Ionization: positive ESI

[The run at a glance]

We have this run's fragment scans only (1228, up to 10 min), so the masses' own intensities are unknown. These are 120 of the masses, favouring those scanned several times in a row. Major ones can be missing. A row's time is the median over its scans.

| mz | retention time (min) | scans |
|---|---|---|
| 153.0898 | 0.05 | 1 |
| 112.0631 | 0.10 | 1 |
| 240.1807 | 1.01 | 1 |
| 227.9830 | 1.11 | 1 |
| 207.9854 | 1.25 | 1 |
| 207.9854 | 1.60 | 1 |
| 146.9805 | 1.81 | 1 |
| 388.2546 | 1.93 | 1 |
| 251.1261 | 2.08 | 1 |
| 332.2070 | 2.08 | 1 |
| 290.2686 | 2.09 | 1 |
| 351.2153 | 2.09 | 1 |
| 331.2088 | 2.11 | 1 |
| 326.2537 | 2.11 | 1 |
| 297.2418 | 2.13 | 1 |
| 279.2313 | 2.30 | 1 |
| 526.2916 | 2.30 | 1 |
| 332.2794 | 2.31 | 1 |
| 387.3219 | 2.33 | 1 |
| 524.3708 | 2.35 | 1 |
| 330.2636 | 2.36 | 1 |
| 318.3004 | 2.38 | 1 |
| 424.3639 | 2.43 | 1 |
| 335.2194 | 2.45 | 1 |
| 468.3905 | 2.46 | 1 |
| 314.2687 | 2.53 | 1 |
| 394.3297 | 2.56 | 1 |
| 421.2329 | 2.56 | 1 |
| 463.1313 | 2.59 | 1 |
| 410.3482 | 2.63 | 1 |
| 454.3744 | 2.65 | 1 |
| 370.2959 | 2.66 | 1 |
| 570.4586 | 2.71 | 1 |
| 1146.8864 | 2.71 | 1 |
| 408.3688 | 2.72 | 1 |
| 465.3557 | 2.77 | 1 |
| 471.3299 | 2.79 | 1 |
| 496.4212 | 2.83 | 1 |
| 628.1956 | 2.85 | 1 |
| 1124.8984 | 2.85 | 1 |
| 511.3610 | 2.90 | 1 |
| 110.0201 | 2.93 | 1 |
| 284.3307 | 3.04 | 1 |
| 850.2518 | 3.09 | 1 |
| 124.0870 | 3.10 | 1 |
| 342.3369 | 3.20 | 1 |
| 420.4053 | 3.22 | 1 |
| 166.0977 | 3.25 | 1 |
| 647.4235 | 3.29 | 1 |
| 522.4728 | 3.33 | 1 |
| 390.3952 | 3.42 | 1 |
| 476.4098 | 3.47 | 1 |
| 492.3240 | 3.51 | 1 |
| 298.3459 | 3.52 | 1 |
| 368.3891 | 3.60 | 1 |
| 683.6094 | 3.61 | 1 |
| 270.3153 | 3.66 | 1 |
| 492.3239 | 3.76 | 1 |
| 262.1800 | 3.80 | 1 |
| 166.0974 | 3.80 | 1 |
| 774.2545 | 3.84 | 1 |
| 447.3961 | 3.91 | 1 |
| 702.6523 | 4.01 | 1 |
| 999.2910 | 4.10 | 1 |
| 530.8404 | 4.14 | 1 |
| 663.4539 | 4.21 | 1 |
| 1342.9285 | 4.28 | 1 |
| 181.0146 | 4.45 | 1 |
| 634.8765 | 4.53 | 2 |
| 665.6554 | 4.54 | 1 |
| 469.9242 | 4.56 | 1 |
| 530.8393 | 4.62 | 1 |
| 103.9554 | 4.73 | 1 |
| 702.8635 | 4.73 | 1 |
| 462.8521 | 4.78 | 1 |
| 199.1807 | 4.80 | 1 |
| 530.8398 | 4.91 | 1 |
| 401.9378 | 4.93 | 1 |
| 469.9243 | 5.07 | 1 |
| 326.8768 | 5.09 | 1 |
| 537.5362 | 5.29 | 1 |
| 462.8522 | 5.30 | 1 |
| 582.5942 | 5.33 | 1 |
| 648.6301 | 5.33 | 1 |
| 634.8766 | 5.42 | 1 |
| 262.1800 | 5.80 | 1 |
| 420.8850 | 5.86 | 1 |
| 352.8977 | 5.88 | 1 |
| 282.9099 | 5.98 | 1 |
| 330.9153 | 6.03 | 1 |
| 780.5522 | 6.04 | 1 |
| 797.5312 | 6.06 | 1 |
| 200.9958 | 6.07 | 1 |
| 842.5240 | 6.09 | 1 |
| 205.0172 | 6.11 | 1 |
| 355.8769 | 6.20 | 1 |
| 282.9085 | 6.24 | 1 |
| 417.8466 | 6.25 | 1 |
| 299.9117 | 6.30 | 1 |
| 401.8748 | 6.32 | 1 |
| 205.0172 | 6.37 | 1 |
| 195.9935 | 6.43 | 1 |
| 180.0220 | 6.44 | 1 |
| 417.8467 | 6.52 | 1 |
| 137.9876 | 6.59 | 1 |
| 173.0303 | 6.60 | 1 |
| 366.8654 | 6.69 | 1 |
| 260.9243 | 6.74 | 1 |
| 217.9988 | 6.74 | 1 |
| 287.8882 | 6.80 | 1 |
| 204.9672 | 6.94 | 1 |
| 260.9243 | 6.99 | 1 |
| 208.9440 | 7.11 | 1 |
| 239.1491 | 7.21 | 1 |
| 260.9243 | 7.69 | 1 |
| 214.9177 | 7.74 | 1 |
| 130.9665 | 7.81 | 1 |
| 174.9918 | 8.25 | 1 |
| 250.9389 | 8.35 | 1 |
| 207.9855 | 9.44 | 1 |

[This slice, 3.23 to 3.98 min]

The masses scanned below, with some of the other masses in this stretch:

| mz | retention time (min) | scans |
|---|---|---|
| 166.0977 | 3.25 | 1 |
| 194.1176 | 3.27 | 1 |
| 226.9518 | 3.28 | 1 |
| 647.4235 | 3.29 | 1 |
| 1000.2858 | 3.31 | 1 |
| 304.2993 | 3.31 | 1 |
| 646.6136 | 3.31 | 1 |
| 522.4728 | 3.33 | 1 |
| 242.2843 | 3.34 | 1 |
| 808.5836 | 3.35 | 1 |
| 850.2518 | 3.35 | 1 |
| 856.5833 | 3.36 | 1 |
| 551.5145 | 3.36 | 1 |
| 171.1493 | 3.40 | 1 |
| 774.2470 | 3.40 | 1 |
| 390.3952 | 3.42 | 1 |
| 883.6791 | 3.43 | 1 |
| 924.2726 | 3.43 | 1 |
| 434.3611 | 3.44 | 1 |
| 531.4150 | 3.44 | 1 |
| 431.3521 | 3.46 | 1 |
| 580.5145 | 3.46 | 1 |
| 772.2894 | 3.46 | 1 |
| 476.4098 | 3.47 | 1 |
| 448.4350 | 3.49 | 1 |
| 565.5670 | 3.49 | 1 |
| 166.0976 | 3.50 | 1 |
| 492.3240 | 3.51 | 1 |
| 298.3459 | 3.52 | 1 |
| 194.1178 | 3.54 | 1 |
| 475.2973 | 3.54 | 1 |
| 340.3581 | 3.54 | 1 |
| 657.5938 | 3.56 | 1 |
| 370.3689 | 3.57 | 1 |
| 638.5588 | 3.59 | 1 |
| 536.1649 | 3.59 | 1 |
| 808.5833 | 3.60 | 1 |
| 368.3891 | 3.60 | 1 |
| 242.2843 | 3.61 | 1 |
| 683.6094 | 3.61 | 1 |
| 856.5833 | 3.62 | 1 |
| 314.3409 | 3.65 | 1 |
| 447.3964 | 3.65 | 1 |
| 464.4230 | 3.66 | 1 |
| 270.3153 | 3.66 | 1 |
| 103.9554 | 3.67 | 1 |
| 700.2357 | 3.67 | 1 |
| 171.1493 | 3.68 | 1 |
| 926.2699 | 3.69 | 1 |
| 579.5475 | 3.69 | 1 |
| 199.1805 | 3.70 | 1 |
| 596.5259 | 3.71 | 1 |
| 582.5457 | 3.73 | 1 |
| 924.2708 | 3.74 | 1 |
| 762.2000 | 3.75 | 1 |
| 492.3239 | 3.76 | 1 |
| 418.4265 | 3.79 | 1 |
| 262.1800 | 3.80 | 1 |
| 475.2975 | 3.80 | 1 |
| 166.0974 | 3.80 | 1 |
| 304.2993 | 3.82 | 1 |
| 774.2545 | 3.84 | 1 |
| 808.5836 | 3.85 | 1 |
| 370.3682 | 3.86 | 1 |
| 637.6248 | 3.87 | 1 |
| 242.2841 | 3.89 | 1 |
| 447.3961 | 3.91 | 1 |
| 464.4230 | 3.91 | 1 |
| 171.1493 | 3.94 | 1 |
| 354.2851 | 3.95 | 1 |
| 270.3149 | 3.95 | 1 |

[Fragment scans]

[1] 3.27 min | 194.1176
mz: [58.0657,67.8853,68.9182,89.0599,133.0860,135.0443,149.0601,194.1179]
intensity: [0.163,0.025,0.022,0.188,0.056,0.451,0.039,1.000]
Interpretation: The ion is C11H16NO2+. (p = 1.00).
Peak formulas, by exact mass: 58.0657 C3H8N+ | 135.0443 C8H7O2+ (C3H9N lost) | 149.0601 C9H9O2+ (C2H7N lost) | 194.1179 precursor
Candidates for C11H16NO2 [M]+, with the chance of each: (4-carboxyphenyl)methyl-trimethylazanium, C[N+](C)(C)Cc1ccc(C(=O)O)cc1 (32%) | none of these (68%)

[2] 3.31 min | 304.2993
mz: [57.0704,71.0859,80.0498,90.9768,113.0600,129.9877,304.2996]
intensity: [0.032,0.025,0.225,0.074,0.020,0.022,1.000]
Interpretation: Cetylpyridinium, CCCCCCCCCCCCCCCC[n+]1ccccc1 or a close isomer (C21H38N, [M]+). (p = 0.93). Class: Pyridines and derivatives.
Peak formulas, by exact mass: 57.0704 C4H9+ | 71.0859 C5H11+ | 80.0498 C5H6N+ | 304.2996 precursor

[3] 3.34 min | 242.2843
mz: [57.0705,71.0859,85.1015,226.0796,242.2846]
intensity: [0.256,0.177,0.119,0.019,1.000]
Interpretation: The ion is C16H36N+. (p = 1.00).
Peak formulas, by exact mass: 57.0705 C4H9+ | 71.0859 C5H11+ | 85.1015 C6H13+ | 242.2846 precursor

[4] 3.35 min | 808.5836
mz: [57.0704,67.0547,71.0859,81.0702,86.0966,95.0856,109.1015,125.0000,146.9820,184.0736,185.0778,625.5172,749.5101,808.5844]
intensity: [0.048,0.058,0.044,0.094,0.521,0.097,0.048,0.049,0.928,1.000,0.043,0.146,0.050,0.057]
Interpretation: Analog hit: PC 34:1 | [M+Na]+ | delta +26.0157 | +C2H2. Likely C44H84NO8P, observed as [M+Na]+. The formula is firmer than the structure.
Peak formulas, by exact mass: 71.0859 C5H11+ | 81.0702 C6H9+ | 86.0966 C5H12N+ | 95.0856 C7H11+ | 109.1015 C8H13+ | 146.9820 C2H5NaO4P+ | 749.5101 C41H75NaO8P+ (C3H9N lost) | 808.5844 precursor

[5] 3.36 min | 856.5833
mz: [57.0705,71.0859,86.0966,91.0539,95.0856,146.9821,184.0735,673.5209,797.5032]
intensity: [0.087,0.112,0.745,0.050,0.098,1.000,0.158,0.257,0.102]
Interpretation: Lipid PC 40:6 (C48H84NO8P, [M+Na]+); chains and positions are not fixed. (p = 0.91).
Peak formulas, by exact mass: 57.0705 C4H9+ | 71.0859 C5H11+ | 86.0966 C5H12N+ | 91.0539 C7H7+ | 95.0856 C7H11+ | 146.9821 C2H5NaO4P+

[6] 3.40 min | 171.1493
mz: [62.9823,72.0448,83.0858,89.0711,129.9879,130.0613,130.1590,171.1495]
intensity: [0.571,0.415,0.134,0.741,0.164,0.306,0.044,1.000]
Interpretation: Likely formula C9H18N2O ([M+H]+, ion C9H19N2O+). (p = 0.96).
Peak formulas, by exact mass: 72.0448 C3H6NO+ (C6H13N lost) | 83.0858 C6H11+ (C3H8N2O lost) | 89.0711 C3H9N2O+ (C6H10 lost) | 171.1495 precursor
Candidates for C9H18N2O [M+H]+, with the chance of each: 3-Cyclohexyl-1,1-dimethylurea, CN(C)C(=O)NC1CCCCC1 (26%) | none of these (74%)

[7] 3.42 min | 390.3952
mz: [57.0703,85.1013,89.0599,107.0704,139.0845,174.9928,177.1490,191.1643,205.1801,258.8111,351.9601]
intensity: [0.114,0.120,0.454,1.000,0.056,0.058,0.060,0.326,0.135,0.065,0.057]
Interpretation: Ion formula probably C23H52NO3+. (p = 0.63).
Peak formulas, by exact mass: 57.0703 C4H9+ | 85.1013 C6H13+ | 107.0704 C4H11O3+ | 177.1490 C9H21O3+ | 191.1643 C10H23O3+ | 205.1801 C11H25O3+
Candidates for C23H48O3 [M+NH4]+, with the chance of each: 2-(2-nonadecoxyethoxy)ethanol, CCCCCCCCCCCCCCCCCCCOCCOCCO (27%) | 1-[2-(2-hexoxyethoxy)ethoxy]tridecane, CCCCCCCCCCCCCOCCOCCOCCCCCC (7%) | none of these (66%)

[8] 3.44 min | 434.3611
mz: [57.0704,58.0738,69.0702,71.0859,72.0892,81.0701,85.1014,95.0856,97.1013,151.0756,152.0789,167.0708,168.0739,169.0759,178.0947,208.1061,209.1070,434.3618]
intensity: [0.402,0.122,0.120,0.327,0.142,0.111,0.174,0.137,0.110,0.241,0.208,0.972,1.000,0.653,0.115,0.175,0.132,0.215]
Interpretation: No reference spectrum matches. Formula: undetermined.

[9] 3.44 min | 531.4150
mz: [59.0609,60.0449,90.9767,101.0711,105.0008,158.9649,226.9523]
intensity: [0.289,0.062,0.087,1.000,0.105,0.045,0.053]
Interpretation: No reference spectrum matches. Formula candidates: C32H55N2O4+ 0.30.

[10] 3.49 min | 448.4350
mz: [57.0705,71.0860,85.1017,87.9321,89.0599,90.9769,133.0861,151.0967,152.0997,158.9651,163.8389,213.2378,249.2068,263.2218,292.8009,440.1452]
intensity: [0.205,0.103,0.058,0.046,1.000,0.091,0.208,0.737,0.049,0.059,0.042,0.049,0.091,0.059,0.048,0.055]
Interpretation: Likely formula C26H54O4 ([M+NH4]+, ion C26H58NO4+). (p = 0.87). Class: Organooxygen compounds.
Peak formulas, by exact mass: 57.0705 C4H9+ | 71.0860 C5H11+ | 85.1017 C6H13+ | 151.0967 C6H15O4+ | 249.2068 C13H29O4+ | 263.2218 C14H31O4+
Candidates for C26H54O4 [M+NH4]+, with the chance of each: 2-[2-(2-icosoxyethoxy)ethoxy]ethanol, CCCCCCCCCCCCCCCCCCCCOCCOCCOCCO (49%) | 1-[2-[2-(2-decoxyethoxy)ethoxy]ethoxy]decane, CCCCCCCCCCOCCOCCOCCOCCCCCCCCCC (7%) | CC(C)CCCC(C)CCOCCOCCOCCOCCC(C)CCCC(C)C (5%) | CC(C)CCCC(C)CCCC(C)CCCC(C)CCOCCOCCOCCO (5%) | none of these (34%)

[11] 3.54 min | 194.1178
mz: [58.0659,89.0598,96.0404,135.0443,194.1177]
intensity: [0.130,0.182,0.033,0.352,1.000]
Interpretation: Likely formula C11H15NO2 ([M+H]+, ion C11H16NO2+). (p = 0.93).
Peak formulas, by exact mass: 58.0659 C3H8N+ | 135.0443 C8H7O2+ (C3H9N lost) | 194.1177 precursor
Candidates for C11H15NO2 [M+H]+, with the chance of each: CNC(C)Cc1cccc(C(=O)O)c1 (in silico) (7%) | 1,3-Benzodioxolylbutanamine, CCC(N)Cc1ccc2c(c1)OCO2 (6%) | 3-[[ethyl(methyl)amino]methyl]benzoic acid, CCN(C)Cc1cccc(C(=O)O)c1 (4%) | none of these (83%)

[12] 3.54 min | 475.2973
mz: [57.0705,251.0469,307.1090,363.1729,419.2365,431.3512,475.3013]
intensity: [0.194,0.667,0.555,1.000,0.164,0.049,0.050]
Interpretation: Tentatively bis(2,4-ditert-butylphenyl) hydrogen phosphate, CC(C)(C)c1ccc(OP(=O)(O)Oc2ccc(C(C)(C)C)cc2C(C)(C)C)c(C(C)(C)C)c1 (C28H43O4P, [M+H]+). (p = 0.58). Class: Organic phosphoric acids and derivatives.
Peak formulas, by exact mass: 57.0705 C4H9+ | 251.0469 C12H12O4P+ | 307.1090 C16H20O4P+ | 363.1729 C20H28O4P+ | 419.2365 C24H36O4P+ (C4H8 lost) | 475.3013 precursor
Candidates for C28H43O4P [M+H]+, with the chance of each: bis(2,4-ditert-butylphenyl) hydrogen phosphate, CC(C)(C)c1ccc(OP(=O)(O)Oc2ccc(C(C)(C)C)cc2C(C)(C)C)c(C(C)(C)C)c1 (58%) | none of these (42%)

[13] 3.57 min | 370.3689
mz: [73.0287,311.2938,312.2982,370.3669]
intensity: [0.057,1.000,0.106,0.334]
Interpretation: The ion is C23H48NO2+. (p = 0.98).
Peak formulas, by exact mass: 73.0287 C3H5O2+ | 311.2938 C20H39O2+ (C3H9N lost) | 370.3669 precursor

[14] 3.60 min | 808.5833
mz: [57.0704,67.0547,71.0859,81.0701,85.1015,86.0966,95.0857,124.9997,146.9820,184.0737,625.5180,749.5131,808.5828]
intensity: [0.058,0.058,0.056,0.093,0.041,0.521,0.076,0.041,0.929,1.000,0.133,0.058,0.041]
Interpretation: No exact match. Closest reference: PC 34:1 ([M+Na]+ 782.5670), shifted by +26.0157 (+C2H2). Formula C44H84NO8P, [M+Na]+. The formula is firmer than the structure.
Peak formulas, by exact mass: 71.0859 C5H11+ | 81.0701 C6H9+ | 86.0966 C5H12N+ | 95.0857 C7H11+ | 146.9820 C2H5NaO4P+ | 749.5131 C41H75NaO8P+ (C3H9N lost) | 808.5828 precursor

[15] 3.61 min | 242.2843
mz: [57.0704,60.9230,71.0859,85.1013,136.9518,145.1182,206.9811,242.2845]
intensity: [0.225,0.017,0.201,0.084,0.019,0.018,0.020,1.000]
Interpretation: The ion is C16H36N+. (p = 1.00).
Peak formulas, by exact mass: 57.0704 C4H9+ | 71.0859 C5H11+ | 85.1013 C6H13+ | 242.2845 precursor

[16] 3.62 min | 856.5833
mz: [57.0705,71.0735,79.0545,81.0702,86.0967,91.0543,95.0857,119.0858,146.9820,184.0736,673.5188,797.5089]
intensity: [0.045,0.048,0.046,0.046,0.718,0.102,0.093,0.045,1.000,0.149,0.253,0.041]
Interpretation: Lipid PC 40:6 (C48H84NO8P, [M+Na]+); chains and positions are not fixed. (p = 0.92).
Peak formulas, by exact mass: 57.0705 C4H9+ | 79.0545 C6H7+ | 81.0702 C6H9+ | 86.0967 C5H12N+ | 91.0543 C7H7+ | 95.0857 C7H11+ | 119.0858 C9H11+ | 146.9820 C2H5NaO4P+ | 797.5089 C45H75NaO8P+ (C3H9N lost)

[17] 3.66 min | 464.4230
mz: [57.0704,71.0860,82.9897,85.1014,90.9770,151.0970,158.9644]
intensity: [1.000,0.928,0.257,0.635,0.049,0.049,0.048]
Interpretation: The ion is C26H59NO3P+. This ion alone may not settle the call. (p = 0.90).
Peak formulas, by exact mass: 57.0704 C4H9+ | 71.0860 C5H11+ | 82.9897 H4O3P+ | 85.1014 C6H13+

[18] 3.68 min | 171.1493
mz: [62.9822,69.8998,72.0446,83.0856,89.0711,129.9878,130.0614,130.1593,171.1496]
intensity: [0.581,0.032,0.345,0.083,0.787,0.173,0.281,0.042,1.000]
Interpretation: Likely formula C9H18N2O ([M+H]+, ion C9H19N2O+). (p = 0.96).
Peak formulas, by exact mass: 72.0446 C3H6NO+ (C6H13N lost) | 83.0856 C6H11+ (C3H8N2O lost) | 89.0711 C3H9N2O+ (C6H10 lost) | 171.1496 precursor
Candidates for C9H18N2O [M+H]+, with the chance of each: 3-Cyclohexyl-1,1-dimethylurea, CN(C)C(=O)NC1CCCCC1 (26%) | none of these (74%)

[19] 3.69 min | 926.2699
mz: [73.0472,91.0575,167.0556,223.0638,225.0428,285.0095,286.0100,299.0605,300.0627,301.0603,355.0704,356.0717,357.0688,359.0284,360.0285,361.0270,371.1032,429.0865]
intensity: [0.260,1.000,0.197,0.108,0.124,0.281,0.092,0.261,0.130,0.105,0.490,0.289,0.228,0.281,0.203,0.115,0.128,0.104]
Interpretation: Likely siloxane background ion. (p = 0.95)

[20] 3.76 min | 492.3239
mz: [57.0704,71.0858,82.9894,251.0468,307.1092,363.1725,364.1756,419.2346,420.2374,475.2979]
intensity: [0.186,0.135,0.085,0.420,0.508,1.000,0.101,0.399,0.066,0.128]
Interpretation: Tentatively bis(2,4-ditert-butylphenyl) hydrogen phosphate, CC(C)(C)c1ccc(OP(=O)(O)Oc2ccc(C(C)(C)C)cc2C(C)(C)C)c(C(C)(C)C)c1 (C28H43O4P, [M+NH4]+). (p = 0.64).
Peak formulas, by exact mass: 57.0704 C4H9+ | 71.0858 C5H11+ | 82.9894 H4O3P+ | 251.0468 C12H12O4P+ | 307.1092 C16H20O4P+ | 363.1725 C20H28O4P+ | 419.2346 C24H36O4P+ (C4H11N lost) | 475.2979 C28H44O4P+ (NH3 lost)
Candidates for C28H43O4P [M+NH4]+, with the chance of each: bis(2,4-ditert-butylphenyl) hydrogen phosphate, CC(C)(C)c1ccc(OP(=O)(O)Oc2ccc(C(C)(C)C)cc2C(C)(C)C)c(C(C)(C)C)c1 (64%) | bis(2,6-ditert-butylphenyl) hydrogen phosphate, CC(C)(C)c1cccc(C(C)(C)C)c1OP(=O)(O)Oc1c(C(C)(C)C)cccc1C(C)(C)C (4%) | bis(3,5-ditert-butylphenyl) hydrogen phosphate, CC(C)(C)c1cc(OP(=O)(O)Oc2cc(C(C)(C)C)cc(C(C)(C)C)c2)cc(C(C)(C)C)c1 (3%) | none of these (29%)

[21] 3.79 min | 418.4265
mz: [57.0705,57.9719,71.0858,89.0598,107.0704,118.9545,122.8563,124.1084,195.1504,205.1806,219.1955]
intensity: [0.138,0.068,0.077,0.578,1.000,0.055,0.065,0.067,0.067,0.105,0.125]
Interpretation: Ion formula probably C25H56NO3+. (p = 0.51).
Peak formulas, by exact mass: 57.0705 C4H9+ | 71.0858 C5H11+ | 107.0704 C4H11O3+ | 205.1806 C11H25O3+ | 219.1955 C12H27O3+

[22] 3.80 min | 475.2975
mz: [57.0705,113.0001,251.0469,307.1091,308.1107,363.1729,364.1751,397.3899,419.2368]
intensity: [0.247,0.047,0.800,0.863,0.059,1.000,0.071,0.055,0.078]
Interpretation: Comes out with scan 20, and the two masses fit one molecule, C28H43O4P, as [M+NH4]+ there and [M+H]+ here. Tentatively bis(2,4-ditert-butylphenyl) hydrogen phosphate, CC(C)(C)c1ccc(OP(=O)(O)Oc2ccc(C(C)(C)C)cc2C(C)(C)C)c(C(C)(C)C)c1 (C28H43O4P, [M+H]+). (p = 0.58).
Peak formulas, by exact mass: 57.0705 C4H9+ | 113.0001 CH6O4P+ | 251.0469 C12H12O4P+ | 307.1091 C16H20O4P+ | 363.1729 C20H28O4P+ | 419.2368 C24H36O4P+ (C4H8 lost)
Candidates for C28H43O4P [M+H]+, with the chance of each: bis(2,4-ditert-butylphenyl) hydrogen phosphate, CC(C)(C)c1ccc(OP(=O)(O)Oc2ccc(C(C)(C)C)cc2C(C)(C)C)c(C(C)(C)C)c1 (58%) | none of these (42%)

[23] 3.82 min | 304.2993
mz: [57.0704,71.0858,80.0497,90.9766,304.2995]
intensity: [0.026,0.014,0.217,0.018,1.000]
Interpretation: Cetylpyridinium, CCCCCCCCCCCCCCCC[n+]1ccccc1 or a close isomer (C21H38N, [M]+). (p = 0.93).
Peak formulas, by exact mass: 57.0704 C4H9+ | 71.0858 C5H11+ | 80.0497 C5H6N+ | 304.2995 precursor

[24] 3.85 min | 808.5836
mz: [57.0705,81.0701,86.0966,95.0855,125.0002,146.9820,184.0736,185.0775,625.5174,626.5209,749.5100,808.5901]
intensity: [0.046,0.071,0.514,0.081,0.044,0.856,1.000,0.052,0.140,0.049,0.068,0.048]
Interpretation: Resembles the [M+Na]+ spectrum of PC 34:1 (m/z 782.5670); the precursor differs by +C2H2. That gives C44H84NO8P ([M+Na]+). The scaffold is a hypothesis.
Peak formulas, by exact mass: 81.0701 C6H9+ | 86.0966 C5H12N+ | 95.0855 C7H11+ | 146.9820 C2H5NaO4P+ | 749.5100 C41H75NaO8P+ (C3H9N lost) | 808.5901 precursor

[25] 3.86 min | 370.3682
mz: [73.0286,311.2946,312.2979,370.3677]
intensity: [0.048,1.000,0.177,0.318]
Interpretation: Likely Choline stearate, CCCCCCCCCCCCCCCCCC(=O)OCC[N+](C)(C)C or a close isomer (C23H48NO2, [M]+). (p = 0.78).
Peak formulas, by exact mass: 73.0286 C3H5O2+ | 311.2946 C20H39O2+ (C3H9N lost) | 370.3677 precursor

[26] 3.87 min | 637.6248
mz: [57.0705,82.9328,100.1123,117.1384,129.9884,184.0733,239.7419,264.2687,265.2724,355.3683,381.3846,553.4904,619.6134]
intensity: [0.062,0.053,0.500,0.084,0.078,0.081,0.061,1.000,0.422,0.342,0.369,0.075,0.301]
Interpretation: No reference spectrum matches. Formula: undetermined. Mass differences fit H2O to 619.6134.

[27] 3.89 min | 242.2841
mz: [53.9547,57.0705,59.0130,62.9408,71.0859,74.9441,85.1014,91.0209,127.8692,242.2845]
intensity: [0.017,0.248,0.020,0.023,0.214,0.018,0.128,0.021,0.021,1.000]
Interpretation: The ion is C16H36N+. (p = 1.00).
Peak formulas, by exact mass: 57.0705 C4H9+ | 71.0859 C5H11+ | 85.1014 C6H13+ | 242.2845 precursor

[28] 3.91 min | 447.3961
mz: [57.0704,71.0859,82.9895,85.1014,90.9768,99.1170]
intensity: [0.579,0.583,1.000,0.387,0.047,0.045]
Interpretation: Likely formula C26H55O3P ([M+H]+, ion C26H56O3P+). (p = 0.88).
Peak formulas, by exact mass: 57.0704 C4H9+ | 71.0859 C5H11+ | 82.9895 H4O3P+ | 85.1014 C6H13+ | 99.1170 C7H15+

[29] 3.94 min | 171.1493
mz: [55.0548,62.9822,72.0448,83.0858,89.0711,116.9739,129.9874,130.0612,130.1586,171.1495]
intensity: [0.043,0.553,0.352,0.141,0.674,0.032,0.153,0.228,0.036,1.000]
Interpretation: Likely formula C9H18N2O ([M+H]+, ion C9H19N2O+). (p = 0.96).
Peak formulas, by exact mass: 55.0548 C4H7+ | 72.0448 C3H6NO+ (C6H13N lost) | 83.0858 C6H11+ (C3H8N2O lost) | 89.0711 C3H9N2O+ (C6H10 lost) | 171.1495 precursor
Candidates for C9H18N2O [M+H]+, with the chance of each: 3-Cyclohexyl-1,1-dimethylurea, CN(C)C(=O)NC1CCCCC1 (26%) | none of these (74%)

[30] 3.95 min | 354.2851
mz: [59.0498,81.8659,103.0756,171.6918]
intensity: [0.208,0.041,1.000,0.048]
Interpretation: Tentatively CCCCOCCOCCOCOCCOCCOCCCC (C17H36O6, [M+NH4]+). A better scan would help confirm this. (p = 0.56).
Peak formulas, by exact mass: 59.0498 C3H7O+ | 103.0756 C5H11O2+
Candidates for C17H36O6 [M+NH4]+, with the chance of each: CCCCOCCOCCOCOCCOCCOCCCC (56%) | none of these (44%)

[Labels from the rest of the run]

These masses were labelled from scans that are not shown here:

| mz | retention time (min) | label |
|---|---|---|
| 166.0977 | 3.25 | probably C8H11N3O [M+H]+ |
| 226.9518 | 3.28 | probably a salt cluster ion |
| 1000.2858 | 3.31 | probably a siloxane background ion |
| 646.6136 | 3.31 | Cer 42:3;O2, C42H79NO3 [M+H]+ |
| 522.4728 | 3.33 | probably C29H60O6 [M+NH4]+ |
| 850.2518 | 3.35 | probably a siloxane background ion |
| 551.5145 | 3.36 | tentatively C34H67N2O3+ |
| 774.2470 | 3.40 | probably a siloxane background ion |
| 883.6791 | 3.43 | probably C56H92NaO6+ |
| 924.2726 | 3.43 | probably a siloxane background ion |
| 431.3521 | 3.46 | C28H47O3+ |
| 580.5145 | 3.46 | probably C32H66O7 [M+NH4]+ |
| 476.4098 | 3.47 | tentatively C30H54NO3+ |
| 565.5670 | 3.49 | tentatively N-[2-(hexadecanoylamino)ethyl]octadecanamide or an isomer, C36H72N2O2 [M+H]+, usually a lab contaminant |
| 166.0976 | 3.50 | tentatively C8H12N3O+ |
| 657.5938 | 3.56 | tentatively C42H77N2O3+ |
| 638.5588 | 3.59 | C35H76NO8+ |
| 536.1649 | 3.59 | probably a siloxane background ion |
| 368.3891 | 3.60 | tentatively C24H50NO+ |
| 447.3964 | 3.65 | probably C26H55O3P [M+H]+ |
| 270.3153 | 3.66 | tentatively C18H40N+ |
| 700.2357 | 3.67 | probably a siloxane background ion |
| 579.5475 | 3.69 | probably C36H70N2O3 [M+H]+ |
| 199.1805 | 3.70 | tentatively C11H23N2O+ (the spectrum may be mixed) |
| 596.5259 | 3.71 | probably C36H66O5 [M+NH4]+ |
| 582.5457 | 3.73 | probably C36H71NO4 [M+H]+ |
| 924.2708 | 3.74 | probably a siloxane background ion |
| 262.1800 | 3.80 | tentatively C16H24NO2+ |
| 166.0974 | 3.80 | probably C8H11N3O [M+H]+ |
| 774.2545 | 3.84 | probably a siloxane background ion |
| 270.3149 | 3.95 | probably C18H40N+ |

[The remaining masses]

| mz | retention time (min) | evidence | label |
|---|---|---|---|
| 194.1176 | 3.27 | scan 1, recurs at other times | C11H16NO2+ (perhaps background, or a peak's tail) |
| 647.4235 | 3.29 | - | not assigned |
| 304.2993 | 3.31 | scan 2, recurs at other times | Cetylpyridinium or an isomer, C21H38N [M]+, usually a lab contaminant (perhaps background, or a peak's tail) |
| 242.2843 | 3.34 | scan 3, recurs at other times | C16H36N+ (perhaps background, or a peak's tail) |
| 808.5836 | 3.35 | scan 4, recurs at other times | probably C44H84NO8P [M+Na]+ (perhaps background, or a peak's tail) |
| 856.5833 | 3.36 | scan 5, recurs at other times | PC 40:6, C48H84NO8P [M+Na]+ (perhaps background, or a peak's tail) |
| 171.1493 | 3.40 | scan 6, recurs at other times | probably C9H18N2O [M+H]+ (perhaps background, or a peak's tail) |
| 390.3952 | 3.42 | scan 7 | tentatively C23H52NO3+ |
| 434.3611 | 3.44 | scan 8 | not assigned |
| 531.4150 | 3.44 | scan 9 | not assigned |
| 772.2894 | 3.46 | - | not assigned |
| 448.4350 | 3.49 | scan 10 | probably C26H54O4 [M+NH4]+ |
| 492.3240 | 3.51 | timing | probably [M+NH4]+ of the molecule that gives 475.2973 (C28H43O4P), usually a lab contaminant |
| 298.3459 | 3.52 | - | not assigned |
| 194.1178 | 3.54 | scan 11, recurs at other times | probably C11H15NO2 [M+H]+ (perhaps background, or a peak's tail) |
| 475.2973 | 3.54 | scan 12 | tentatively bis(2,4-ditert-butylphenyl) hydrogen phosphate, C28H43O4P [M+H]+, usually a lab contaminant |
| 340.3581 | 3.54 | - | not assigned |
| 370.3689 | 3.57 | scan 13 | C23H48NO2+ |
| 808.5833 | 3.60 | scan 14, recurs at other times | probably C44H84NO8P [M+Na]+ (perhaps background, or a peak's tail) |
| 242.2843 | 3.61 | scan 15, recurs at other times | C16H36N+ (perhaps background, or a peak's tail) |
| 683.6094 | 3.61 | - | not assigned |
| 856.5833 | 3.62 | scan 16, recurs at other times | PC 40:6, C48H84NO8P [M+Na]+ (perhaps background, or a peak's tail) |
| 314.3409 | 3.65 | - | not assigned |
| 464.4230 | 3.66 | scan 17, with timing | probably [M+NH4]+ of the molecule that gives 447.3964 (C26H55O3P) |
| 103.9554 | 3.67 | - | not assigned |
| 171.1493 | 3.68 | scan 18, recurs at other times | probably C9H18N2O [M+H]+ (perhaps background, or a peak's tail) |
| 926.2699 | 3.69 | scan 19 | probably a siloxane background ion |
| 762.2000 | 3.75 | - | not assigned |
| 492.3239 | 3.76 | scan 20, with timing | probably [M+NH4]+ of the molecule that gives 475.2975 (C28H43O4P), usually a lab contaminant |
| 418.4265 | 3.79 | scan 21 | tentatively C25H56NO3+ |
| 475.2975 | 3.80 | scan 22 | tentatively bis(2,4-ditert-butylphenyl) hydrogen phosphate, C28H43O4P [M+H]+, usually a lab contaminant |
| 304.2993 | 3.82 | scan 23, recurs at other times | Cetylpyridinium or an isomer, C21H38N [M]+, usually a lab contaminant (perhaps background, or a peak's tail) |
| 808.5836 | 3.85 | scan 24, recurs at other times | probably C44H84NO8P [M+Na]+ (perhaps background, or a peak's tail) |
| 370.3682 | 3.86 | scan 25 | likely Choline stearate or an isomer, C23H48NO2 [M]+ |
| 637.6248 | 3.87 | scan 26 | not assigned |
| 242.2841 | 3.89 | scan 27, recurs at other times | C16H36N+ (perhaps background, or a peak's tail) |
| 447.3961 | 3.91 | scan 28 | probably C26H55O3P [M+H]+ |
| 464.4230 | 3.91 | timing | probably [M+NH4]+ of the molecule that gives 447.3961 (C26H55O3P) |
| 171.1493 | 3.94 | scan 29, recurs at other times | probably C9H18N2O [M+H]+ (perhaps background, or a peak's tail) |
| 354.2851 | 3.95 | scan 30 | tentatively CCCCOCCOCCOCOCCOCCOCCCC, C17H36O6 [M+NH4]+, usually a lab contaminant |

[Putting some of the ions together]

- At 3.54 min, 2 masses probably come from one molecule, tentatively bis(2,4-ditert-butylphenyl) hydrogen phosphate (C28H43O4P), usually a lab contaminant: 475.2973 [M+H]+ and 492.3240 [M+NH4]+.
- At 3.65 min, 2 masses probably come from one molecule, C26H55O3P: 447.3964 [M+H]+ and 464.4230 [M+NH4]+.
- At 3.80 min, 2 masses probably come from one molecule, tentatively bis(2,4-ditert-butylphenyl) hydrogen phosphate (C28H43O4P), usually a lab contaminant: 475.2975 [M+H]+ and 492.3239 [M+NH4]+.
- At 3.91 min, 2 masses probably come from one molecule, C26H55O3P: 447.3961 [M+H]+ and 464.4230 [M+NH4]+.